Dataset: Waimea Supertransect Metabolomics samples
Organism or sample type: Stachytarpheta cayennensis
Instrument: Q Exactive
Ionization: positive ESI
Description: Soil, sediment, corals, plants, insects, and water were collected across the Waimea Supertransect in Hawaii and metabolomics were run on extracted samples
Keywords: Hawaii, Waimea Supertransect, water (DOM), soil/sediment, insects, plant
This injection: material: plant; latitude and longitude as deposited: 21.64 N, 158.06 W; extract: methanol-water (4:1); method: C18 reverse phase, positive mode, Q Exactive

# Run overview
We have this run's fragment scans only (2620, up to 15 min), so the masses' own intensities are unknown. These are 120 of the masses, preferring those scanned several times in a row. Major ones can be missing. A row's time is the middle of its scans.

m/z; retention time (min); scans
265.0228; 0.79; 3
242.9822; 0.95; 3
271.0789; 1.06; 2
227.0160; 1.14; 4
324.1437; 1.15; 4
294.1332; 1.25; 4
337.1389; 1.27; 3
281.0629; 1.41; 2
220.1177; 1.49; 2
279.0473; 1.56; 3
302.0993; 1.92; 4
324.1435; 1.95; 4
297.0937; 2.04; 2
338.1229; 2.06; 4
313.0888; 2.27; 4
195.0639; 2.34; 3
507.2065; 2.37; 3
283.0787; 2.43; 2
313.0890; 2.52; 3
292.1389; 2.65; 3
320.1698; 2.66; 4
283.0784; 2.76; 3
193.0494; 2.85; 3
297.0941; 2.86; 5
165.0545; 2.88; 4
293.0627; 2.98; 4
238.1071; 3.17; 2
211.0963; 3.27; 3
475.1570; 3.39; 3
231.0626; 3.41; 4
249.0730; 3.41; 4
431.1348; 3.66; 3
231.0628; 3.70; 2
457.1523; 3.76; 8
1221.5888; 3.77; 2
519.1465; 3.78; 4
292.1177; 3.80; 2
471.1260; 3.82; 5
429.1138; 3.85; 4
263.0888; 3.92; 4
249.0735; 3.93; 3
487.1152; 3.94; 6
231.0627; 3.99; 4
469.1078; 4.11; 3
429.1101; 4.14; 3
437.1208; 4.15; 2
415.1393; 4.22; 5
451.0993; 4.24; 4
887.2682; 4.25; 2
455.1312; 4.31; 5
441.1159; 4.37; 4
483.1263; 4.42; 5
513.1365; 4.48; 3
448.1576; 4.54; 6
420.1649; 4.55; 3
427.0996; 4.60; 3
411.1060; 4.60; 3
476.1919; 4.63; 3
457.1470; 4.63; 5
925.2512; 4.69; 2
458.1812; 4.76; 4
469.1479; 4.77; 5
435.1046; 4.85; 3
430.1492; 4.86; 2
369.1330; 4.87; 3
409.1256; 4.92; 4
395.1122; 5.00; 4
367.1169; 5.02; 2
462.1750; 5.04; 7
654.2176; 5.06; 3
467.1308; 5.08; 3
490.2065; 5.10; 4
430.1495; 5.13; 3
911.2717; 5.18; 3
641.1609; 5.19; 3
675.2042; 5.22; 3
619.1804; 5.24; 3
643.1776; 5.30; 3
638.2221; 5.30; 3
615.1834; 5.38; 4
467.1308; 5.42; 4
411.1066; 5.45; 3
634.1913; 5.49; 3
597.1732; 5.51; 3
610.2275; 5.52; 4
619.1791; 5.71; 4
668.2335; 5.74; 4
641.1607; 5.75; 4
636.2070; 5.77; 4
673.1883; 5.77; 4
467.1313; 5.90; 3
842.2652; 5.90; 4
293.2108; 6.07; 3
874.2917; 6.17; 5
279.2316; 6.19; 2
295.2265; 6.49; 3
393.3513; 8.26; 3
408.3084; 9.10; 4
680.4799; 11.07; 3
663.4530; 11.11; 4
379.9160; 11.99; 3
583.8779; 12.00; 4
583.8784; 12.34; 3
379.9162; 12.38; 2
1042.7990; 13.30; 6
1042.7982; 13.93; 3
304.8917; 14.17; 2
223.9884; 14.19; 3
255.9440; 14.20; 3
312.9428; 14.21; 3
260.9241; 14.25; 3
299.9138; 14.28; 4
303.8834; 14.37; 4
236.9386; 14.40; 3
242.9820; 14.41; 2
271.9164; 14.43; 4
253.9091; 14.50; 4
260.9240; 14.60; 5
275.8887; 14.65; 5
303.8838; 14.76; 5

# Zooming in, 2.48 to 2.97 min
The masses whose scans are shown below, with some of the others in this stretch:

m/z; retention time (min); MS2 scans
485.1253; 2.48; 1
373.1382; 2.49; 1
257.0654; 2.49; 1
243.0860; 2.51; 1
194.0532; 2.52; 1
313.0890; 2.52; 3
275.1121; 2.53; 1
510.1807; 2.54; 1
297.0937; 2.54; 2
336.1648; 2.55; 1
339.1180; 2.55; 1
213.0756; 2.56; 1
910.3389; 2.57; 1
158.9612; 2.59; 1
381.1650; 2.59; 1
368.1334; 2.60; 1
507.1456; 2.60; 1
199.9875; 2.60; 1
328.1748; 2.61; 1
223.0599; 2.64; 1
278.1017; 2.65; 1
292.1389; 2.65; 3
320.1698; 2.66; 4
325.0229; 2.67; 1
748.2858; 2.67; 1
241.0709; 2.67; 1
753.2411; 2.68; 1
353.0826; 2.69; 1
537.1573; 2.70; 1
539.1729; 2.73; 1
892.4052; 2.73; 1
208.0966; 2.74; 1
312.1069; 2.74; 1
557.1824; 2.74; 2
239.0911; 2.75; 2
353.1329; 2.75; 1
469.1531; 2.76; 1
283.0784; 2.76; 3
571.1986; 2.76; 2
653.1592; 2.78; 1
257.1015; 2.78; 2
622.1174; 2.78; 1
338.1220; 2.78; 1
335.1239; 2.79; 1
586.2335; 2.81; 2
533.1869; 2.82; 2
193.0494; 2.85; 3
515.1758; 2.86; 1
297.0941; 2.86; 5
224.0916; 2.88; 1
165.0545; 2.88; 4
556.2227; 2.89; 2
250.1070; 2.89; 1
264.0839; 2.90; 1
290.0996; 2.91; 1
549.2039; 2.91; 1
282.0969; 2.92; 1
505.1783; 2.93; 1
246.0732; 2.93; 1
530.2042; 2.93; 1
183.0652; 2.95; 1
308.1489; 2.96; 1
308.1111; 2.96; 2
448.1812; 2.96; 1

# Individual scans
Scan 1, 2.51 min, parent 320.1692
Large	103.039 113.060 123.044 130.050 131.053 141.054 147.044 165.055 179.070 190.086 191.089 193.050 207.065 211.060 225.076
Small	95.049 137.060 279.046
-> Ion formula probably C14H26NO7+. Estimated probability 0.78.
Annotated peaks:
- 225.076 = C11H13O5+
- 207.065 = C11H11O4+
- 190.086 = C11H12NO2+
- 165.055 = C9H9O3+
- 147.044 = C9H7O2+
- 141.054 = C7H9O3+
- 137.060 = C8H9O2+
- 123.044 = C7H7O2+
- 113.060 = C6H9O2+
- 103.039 = C4H7O3+
- 95.049 = C6H7O+

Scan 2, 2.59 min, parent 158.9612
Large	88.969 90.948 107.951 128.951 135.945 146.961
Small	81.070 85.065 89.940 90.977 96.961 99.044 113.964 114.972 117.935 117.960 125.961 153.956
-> Likely inorganic or metal-containing ion. Estimated probability 0.80.

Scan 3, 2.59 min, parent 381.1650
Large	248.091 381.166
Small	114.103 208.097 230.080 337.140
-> Ion formula probably C18H25N2O7+. Another ion of the same compound would help confirm this. Estimated probability 0.66.
Annotated peaks:
- 381.166 = C18H25N2O7+ (precursor)
- 337.140 = C16H21N2O6+
- 248.091 = C13H14NO4+
- 208.097 = C11H14NO3+

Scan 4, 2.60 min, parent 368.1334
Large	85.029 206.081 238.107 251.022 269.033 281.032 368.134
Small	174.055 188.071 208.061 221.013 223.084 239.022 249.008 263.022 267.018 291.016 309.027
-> The ion is C17H22NO8+. A better scan would help confirm this.

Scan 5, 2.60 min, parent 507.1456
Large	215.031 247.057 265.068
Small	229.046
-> Ion formula probably C22H28NaO12+. Estimated probability 0.68.
Annotated peaks:
- 265.068 = C11H14NaO6+
- 247.057 = C11H12NaO5+
- 215.031 = C10H8NaO4+

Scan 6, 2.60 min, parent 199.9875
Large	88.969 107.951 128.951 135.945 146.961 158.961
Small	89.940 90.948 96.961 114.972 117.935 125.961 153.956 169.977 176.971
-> Likely inorganic or metal-containing ion. Estimated probability 0.80.

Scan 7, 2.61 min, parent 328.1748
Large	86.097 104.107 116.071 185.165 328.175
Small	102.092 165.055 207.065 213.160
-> Low-mass fragments fit 116.071 C5H10NO2+, 104.107 C5H14NO+, 86.097 C5H12N+. Commonly read as 104.107 (choline), 86.097 (leucine or isoleucine immonium), though other structures fit. Ranked ion formulas (unconfirmed): C16H26NO6+, score 0.72.

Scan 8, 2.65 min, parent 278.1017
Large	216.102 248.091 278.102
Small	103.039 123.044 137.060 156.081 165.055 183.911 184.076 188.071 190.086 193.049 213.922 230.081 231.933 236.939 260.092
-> Precursor loses CH2O to 248.091. Low-mass fragments fit 156.081 C11H10N+, 123.044 C7H7O2+, 103.039 C4H7O3+.

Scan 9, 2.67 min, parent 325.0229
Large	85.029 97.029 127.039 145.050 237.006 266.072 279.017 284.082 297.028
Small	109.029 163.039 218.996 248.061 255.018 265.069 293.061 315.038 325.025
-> Precursor loses CO to 297.028, CH2O2 to 279.017. Low-mass fragments fit 145.050 C6H9O4+, 127.039 C6H7O3+, 109.029 C6H5O2+, 97.029 C5H5O2+, 85.029 C4H5O2+. Ranked ion formulas (unconfirmed): C10H13O10S+, score 0.33.

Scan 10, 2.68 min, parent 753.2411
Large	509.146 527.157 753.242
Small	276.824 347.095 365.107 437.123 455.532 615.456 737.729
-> Likely formula C29H46O21 ([M+Na]+, ion C29H46NaO21+).

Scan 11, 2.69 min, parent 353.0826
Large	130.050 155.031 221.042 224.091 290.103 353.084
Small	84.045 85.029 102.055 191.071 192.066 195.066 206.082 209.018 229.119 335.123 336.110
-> Low-mass fragments fit 130.050 C5H8NO3+, 102.055 C4H8NO2+, 85.029 C4H5O2+, 84.045 C4H6NO+.

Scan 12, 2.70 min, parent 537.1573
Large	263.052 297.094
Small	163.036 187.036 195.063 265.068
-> Likely formula C23H30O13 ([M+Na]+, ion C23H30NaO13+). Estimated probability 0.80.
Annotated peaks:
- 265.068 = C11H14NaO6+
- 263.052 = C11H12NaO6+
- 163.036 = C7H8NaO3+

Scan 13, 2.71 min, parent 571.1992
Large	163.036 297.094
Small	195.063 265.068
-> The ion is C24H36NaO14+. Estimated probability 0.93.
Annotated peaks:
- 297.094 = C12H18NaO7+
- 265.068 = C11H14NaO6+
- 195.063 = C8H12NaO4+
- 163.036 = C7H8NaO3+

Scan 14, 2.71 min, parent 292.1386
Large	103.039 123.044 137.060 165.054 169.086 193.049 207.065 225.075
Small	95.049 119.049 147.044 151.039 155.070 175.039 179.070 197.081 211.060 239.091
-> Likely formula C12H18O7 ([M+NH4]+, ion C12H22NO7+). Estimated probability 0.96.
Ranked candidates for C12H18O7 [M+NH4]+:
- COC(=O)C1C(OC)OC(O)C2C(C)OC(=O)CC12, p=0.10
- something else, p=0.90
Annotated peaks:
- 239.091 = C12H15O5+
- 225.075 = C11H13O5+
- 211.060 = C10H11O5+
- 207.065 = C11H11O4+
- 197.081 = C10H13O4+
- 193.049 = C10H9O4+
- 179.070 = C10H11O3+
- 175.039 = C10H7O3+
- 169.086 = C9H13O3+
- 165.054 = C9H9O3+
- 155.070 = C8H11O3+
- 151.039 = C8H7O3+
- 147.044 = C9H7O2+
- 137.060 = C8H9O2+
- 123.044 = C7H7O2+
- 119.049 = C8H7O+
- 103.039 = C4H7O3+
- 95.049 = C6H7O+

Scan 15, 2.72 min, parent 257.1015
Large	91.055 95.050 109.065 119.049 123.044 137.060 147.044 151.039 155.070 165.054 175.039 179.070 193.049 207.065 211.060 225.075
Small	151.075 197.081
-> Likely formula C12H16O6 ([M+H]+, ion C12H17O6+). Estimated probability 0.86.
Annotated peaks:
- 225.075 = C11H13O5+
- 211.060 = C10H11O5+
- 207.065 = C11H11O4+
- 197.081 = C10H13O4+
- 193.049 = C10H9O4+
- 179.070 = C10H11O3+
- 175.039 = C10H7O3+
- 165.054 = C9H9O3+
- 155.070 = C8H11O3+
- 151.075 = C9H11O2+
- 151.039 = C8H7O3+
- 147.044 = C9H7O2+
- 137.060 = C8H9O2+
- 123.044 = C7H7O2+
- 119.049 = C8H7O+
- 109.065 = C7H9O+
- 95.050 = C6H7O+
- 91.055 = C7H7+

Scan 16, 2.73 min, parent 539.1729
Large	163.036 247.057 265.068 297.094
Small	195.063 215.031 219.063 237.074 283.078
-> Likely formula C23H32O13 ([M+Na]+, ion C23H32NaO13+). Estimated probability 0.81.
Annotated peaks:
- 297.094 = C12H18NaO7+
- 265.068 = C11H14NaO6+
- 247.057 = C11H12NaO5+
- 215.031 = C10H8NaO4+
- 195.063 = C8H12NaO4+
- 163.036 = C7H8NaO3+

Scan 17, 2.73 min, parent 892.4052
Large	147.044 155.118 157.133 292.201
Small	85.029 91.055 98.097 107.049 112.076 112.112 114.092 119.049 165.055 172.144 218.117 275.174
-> Ion formula probably C43H62N3O17+. Estimated probability 0.68.
Annotated peaks:
- 218.117 = C13H16NO2+
- 157.133 = C8H17N2O+
- 155.118 = C8H15N2O+
- 147.044 = C9H7O2+
- 119.049 = C8H7O+
- 114.092 = C6H12NO+
- 107.049 = C7H7O+
- 85.029 = C4H5O2+

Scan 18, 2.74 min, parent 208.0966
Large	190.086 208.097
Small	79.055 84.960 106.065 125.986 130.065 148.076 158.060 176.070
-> The ion is C11H14NO3+. Estimated probability 1.00.
Annotated peaks:
- 208.097 = C11H14NO3+ (precursor)
- 190.086 = C11H12NO2+
- 176.070 = C10H10NO2+
- 158.060 = C10H8NO+
- 130.065 = C9H8N+

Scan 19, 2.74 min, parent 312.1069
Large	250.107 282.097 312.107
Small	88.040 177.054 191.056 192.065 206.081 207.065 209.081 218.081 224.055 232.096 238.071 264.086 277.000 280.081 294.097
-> Ion formula probably C14H18NO7+. Estimated probability 0.78.
Annotated peaks:
- 312.107 = C14H18NO7+ (precursor)
- 282.097 = C13H16NO6+
- 280.081 = C13H14NO6+
- 264.086 = C13H14NO5+
- 250.107 = C13H16NO4+
- 238.071 = C11H12NO5+
- 232.096 = C13H14NO3+
- 224.055 = C10H10NO5+
- 218.081 = C12H12NO3+
- 209.081 = C11H13O4+
- 207.065 = C11H11O4+
- 206.081 = C11H12NO3+
- 192.065 = C10H10NO3+
- 191.056 = C7H11O6+
- 177.054 = C10H9O3+
- 88.040 = C3H6NO2+

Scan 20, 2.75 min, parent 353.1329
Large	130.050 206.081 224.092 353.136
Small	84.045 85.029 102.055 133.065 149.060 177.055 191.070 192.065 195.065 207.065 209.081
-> Ion formula probably C16H21N2O7+. A better scan would help confirm this. Estimated probability 0.70.
Annotated peaks:
- 353.136 = C16H21N2O7+ (precursor)
- 224.092 = C11H14NO4+
- 207.065 = C11H11O4+
- 206.081 = C11H12NO3+
- 195.065 = C10H11O4+
- 192.065 = C10H10NO3+
- 177.055 = C10H9O3+
- 130.050 = C5H8NO3+
- 102.055 = C4H8NO2+
- 85.029 = C4H5O2+
- 84.045 = C4H6NO+

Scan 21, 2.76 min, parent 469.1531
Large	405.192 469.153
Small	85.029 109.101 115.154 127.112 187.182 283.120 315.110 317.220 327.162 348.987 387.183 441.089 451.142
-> Low-mass fragments fit 127.112 C8H15O+, 109.101 C8H13+, 85.029 C4H5O2+. Ranked ion formulas (unconfirmed): C23H25N4O5S+, score 0.17.

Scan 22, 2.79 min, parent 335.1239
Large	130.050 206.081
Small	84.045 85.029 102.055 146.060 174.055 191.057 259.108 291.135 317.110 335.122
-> Likely formula C16H18N2O6 ([M+H]+, ion C16H19N2O6+). Estimated probability 0.74.
Annotated peaks:
- 335.122 = C16H19N2O6+ (precursor)
- 291.135 = C15H19N2O4+
- 206.081 = C11H12NO3+
- 174.055 = C10H8NO2+
- 146.060 = C9H8NO+
- 130.050 = C5H8NO3+
- 102.055 = C4H8NO2+
- 85.029 = C4H5O2+
- 84.045 = C4H6NO+

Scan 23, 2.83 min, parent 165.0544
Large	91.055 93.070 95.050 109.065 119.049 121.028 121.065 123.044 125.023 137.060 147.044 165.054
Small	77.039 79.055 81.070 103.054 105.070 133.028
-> The ion is C9H9O3+. May be an in-source fragment. Estimated probability 1.00.
Annotated peaks:
- 165.054 = C9H9O3+ (precursor)
- 147.044 = C9H7O2+
- 137.060 = C8H9O2+
- 133.028 = C8H5O2+
- 125.023 = C6H5O3+
- 123.044 = C7H7O2+
- 121.065 = C8H9O+
- 121.028 = C7H5O2+
- 119.049 = C8H7O+
- 109.065 = C7H9O+
- 103.054 = C8H7+
- 95.050 = C6H7O+
- 93.070 = C7H9+
- 91.055 = C7H7+
- 81.070 = C6H9+
- 79.055 = C6H7+
- 77.039 = C6H5+

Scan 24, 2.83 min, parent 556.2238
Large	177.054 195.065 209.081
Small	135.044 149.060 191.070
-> Likely formula C22H34O15 ([M+NH4]+, ion C22H38NO15+). Estimated probability 0.98. Likely class: Prenol lipids.
Annotated peaks:
- 209.081 = C11H13O4+
- 195.065 = C10H11O4+
- 191.070 = C11H11O3+
- 177.054 = C10H9O3+
- 149.060 = C9H9O2+

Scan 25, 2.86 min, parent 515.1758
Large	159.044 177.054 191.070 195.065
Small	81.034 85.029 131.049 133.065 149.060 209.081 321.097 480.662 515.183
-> The ion is C23H31O13+. Estimated probability 0.98.
Annotated peaks:
- 209.081 = C11H13O4+
- 195.065 = C10H11O4+
- 191.070 = C11H11O3+
- 177.054 = C10H9O3+
- 159.044 = C10H7O2+
- 149.060 = C9H9O2+
- 85.029 = C4H5O2+

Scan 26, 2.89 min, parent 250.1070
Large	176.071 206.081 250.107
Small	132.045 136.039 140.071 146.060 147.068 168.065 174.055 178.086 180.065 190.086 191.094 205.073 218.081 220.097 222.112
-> The ion is C13H16NO4+. Estimated probability 0.99.
Annotated peaks:
- 250.107 = C13H16NO4+ (precursor)
- 222.112 = C12H16NO3+
- 220.097 = C12H14NO3+
- 218.081 = C12H12NO3+
- 206.081 = C11H12NO3+
- 205.073 = C11H11NO3+•
- 190.086 = C11H12NO2+
- 180.065 = C9H10NO3+
- 178.086 = C10H12NO2+
- 176.071 = C10H10NO2+
- 174.055 = C10H8NO2+
- 168.065 = C8H10NO3+
- 146.060 = C9H8NO+
- 140.071 = C7H10NO2+
- 136.039 = C7H6NO2+
- 132.045 = C8H6NO+

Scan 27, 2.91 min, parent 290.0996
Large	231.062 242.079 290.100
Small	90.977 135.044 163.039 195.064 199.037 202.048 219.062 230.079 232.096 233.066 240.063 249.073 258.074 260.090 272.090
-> The ion is C13H17NNaO5+. Another ion of the same compound would help confirm this. Estimated probability 0.98.
Annotated peaks:
- 290.100 = C13H17NNaO5+ (precursor)
- 272.090 = C13H15NNaO4+
- 260.090 = C12H15NNaO4+
- 258.074 = C12H13NNaO4+
- 242.079 = C12H13NNaO3+
- 231.062 = C11H12NaO4+
- 230.079 = C11H13NNaO3+
- 202.048 = C9H9NNaO3+
- 199.037 = C10H8NaO3+
- 163.039 = C9H7O3+
- 135.044 = C8H7O2+

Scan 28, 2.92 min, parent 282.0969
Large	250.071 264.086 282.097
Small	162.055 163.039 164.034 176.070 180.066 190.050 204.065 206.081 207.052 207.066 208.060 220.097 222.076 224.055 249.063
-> The ion is C13H16NO6+. Estimated probability 0.99.
Annotated peaks:
- 282.097 = C13H16NO6+ (precursor)
- 250.071 = C12H12NO5+
- 249.063 = C12H11NO5+•
- 224.055 = C10H10NO5+
- 222.076 = C11H12NO4+
- 220.097 = C12H14NO3+
- 208.060 = C10H10NO4+
- 207.066 = C11H11O4+
- 207.052 = C10H9NO4+•
- 206.081 = C11H12NO3+
- 204.065 = C11H10NO3+
- 190.050 = C10H8NO3+
- 180.066 = C9H10NO3+
- 176.070 = C10H10NO2+
- 164.034 = C8H6NO3+
- 163.039 = C9H7O3+
- 162.055 = C9H8NO2+

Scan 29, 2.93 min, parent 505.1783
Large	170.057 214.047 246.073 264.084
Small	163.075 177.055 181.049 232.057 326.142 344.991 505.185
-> Unknown.

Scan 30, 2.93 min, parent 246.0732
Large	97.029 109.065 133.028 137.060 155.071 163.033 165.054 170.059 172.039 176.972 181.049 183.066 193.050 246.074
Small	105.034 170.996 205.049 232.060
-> Ion formula probably C11H13NNaO4+. Estimated probability 0.66.
Ranked candidates for C11H13NO4 [M+Na]+:
- Mephenoxalone, COc1ccccc1OCC1CNC(=O)O1, p=0.26
- something else, p=0.74
Annotated peaks:
- 246.074 = C11H13NNaO4+ (precursor)
- 205.049 = C11H9O4+
- 193.050 = C10H9O4+
- 183.066 = C9H11O4+
- 181.049 = C9H9O4+
- 172.039 = C10H6NO2+
- 170.059 = C9H9NNaO+
- 165.054 = C9H9O3+
- 155.071 = C8H11O3+
- 137.060 = C8H9O2+
- 133.028 = C8H5O2+
- 109.065 = C7H9O+
- 105.034 = C7H5O+
- 97.029 = C5H5O2+

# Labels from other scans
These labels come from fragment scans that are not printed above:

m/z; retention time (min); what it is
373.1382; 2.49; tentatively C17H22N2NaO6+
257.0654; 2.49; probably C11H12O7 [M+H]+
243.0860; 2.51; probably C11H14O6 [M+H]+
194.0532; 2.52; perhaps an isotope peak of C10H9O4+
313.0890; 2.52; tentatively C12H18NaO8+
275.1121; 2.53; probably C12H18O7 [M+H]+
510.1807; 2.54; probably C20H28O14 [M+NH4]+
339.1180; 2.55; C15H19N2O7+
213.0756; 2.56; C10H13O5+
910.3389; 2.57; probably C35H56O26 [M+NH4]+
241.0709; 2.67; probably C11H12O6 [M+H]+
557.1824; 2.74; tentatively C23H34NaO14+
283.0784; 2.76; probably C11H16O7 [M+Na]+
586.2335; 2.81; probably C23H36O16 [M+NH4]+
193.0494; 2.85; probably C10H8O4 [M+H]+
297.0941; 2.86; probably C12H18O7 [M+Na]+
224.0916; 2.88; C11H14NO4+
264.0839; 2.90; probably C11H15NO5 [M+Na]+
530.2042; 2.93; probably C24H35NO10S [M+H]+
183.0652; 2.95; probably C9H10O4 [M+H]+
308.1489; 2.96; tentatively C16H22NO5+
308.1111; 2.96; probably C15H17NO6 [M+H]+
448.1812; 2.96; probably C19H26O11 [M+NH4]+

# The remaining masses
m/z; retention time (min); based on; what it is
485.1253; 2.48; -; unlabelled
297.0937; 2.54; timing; probably [M+Na]+ of the molecule that gives 275.1121 (C12H18O7)
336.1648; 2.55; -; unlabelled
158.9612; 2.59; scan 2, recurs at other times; probably an inorganic or metal-containing ion (perhaps background, or a peak's tail)
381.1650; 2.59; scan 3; tentatively C18H25N2O7+
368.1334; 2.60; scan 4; probably C17H22NO8+
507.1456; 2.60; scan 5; tentatively C22H28NaO12+
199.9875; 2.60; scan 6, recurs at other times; probably an inorganic or metal-containing ion (perhaps background, or a peak's tail)
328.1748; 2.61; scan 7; unlabelled
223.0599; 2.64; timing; probably [M+H-H2O]+ of the molecule that gives 241.0709 (C11H12O6)
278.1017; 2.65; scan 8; unlabelled
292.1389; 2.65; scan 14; probably C12H18O7 [M+NH4]+
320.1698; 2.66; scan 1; tentatively C14H26NO7+
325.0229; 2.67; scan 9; unlabelled
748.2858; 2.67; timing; probably [M+NH4]+ of the molecule that gives 753.2411 (C29H46O21)
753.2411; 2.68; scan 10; probably C29H46O21 [M+Na]+
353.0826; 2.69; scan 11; unlabelled
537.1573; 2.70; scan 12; probably C23H30O13 [M+Na]+
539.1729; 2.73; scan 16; probably C23H32O13 [M+Na]+
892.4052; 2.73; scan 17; tentatively C43H62N3O17+
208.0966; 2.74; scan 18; C11H14NO3+
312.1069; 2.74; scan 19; tentatively C14H18NO7+
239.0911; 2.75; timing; probably [M+H-H2O]+ of the molecule that gives 257.1015 (C12H16O6)
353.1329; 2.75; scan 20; tentatively C16H21N2O7+
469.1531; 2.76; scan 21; unlabelled
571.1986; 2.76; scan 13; C24H36NaO14+
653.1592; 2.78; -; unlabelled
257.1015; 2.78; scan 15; probably C12H16O6 [M+H]+
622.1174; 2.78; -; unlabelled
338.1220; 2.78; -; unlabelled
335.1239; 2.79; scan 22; probably C16H18N2O6 [M+H]+
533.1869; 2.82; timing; probably [M+H-2H2O]+ of the molecule that gives 586.2335 (C23H36O16)
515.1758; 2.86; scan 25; C23H31O13+
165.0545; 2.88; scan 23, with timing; probably [M+H-H2O]+ of the molecule that gives 183.0652 (C9H10O4)
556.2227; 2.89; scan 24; probably C22H34O15 [M+NH4]+
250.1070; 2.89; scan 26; C13H16NO4+
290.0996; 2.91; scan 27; probably C13H17NNaO5+
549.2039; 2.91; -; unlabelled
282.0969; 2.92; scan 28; C13H16NO6+
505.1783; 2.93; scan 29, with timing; probably [2M+Na]+ of the molecule that gives 264.0839 (C11H15NO5)
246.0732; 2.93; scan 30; tentatively C11H13NNaO4+

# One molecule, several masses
- At 2.53 min, 2 masses probably come from one molecule, C12H18O7: 275.1121 [M+H]+ and 297.0937 [M+Na]+.
- At 2.67 min, 2 masses probably come from one molecule, C11H12O6: 241.0709 [M+H]+ and 223.0599 [M+H-H2O]+.
- At 2.68 min, 2 masses probably come from one molecule, C29H46O21: 753.2411 [M+Na]+ and 748.2858 [M+NH4]+.
- At 2.78 min, 2 masses probably come from one molecule, C12H16O6: 257.1015 [M+H]+ and 239.0911 [M+H-H2O]+.
- At 2.81 min, 2 masses probably come from one molecule, C23H36O16: 586.2335 [M+NH4]+ and 533.1869 [M+H-2H2O]+.
- At 2.90 min, 2 masses probably come from one molecule, C11H15NO5: 264.0839 [M+Na]+ and 505.1783 [2M+Na]+.
- At 2.95 min, 2 masses probably come from one molecule, C9H10O4: 183.0652 [M+H]+ and 165.0545 [M+H-H2O]+.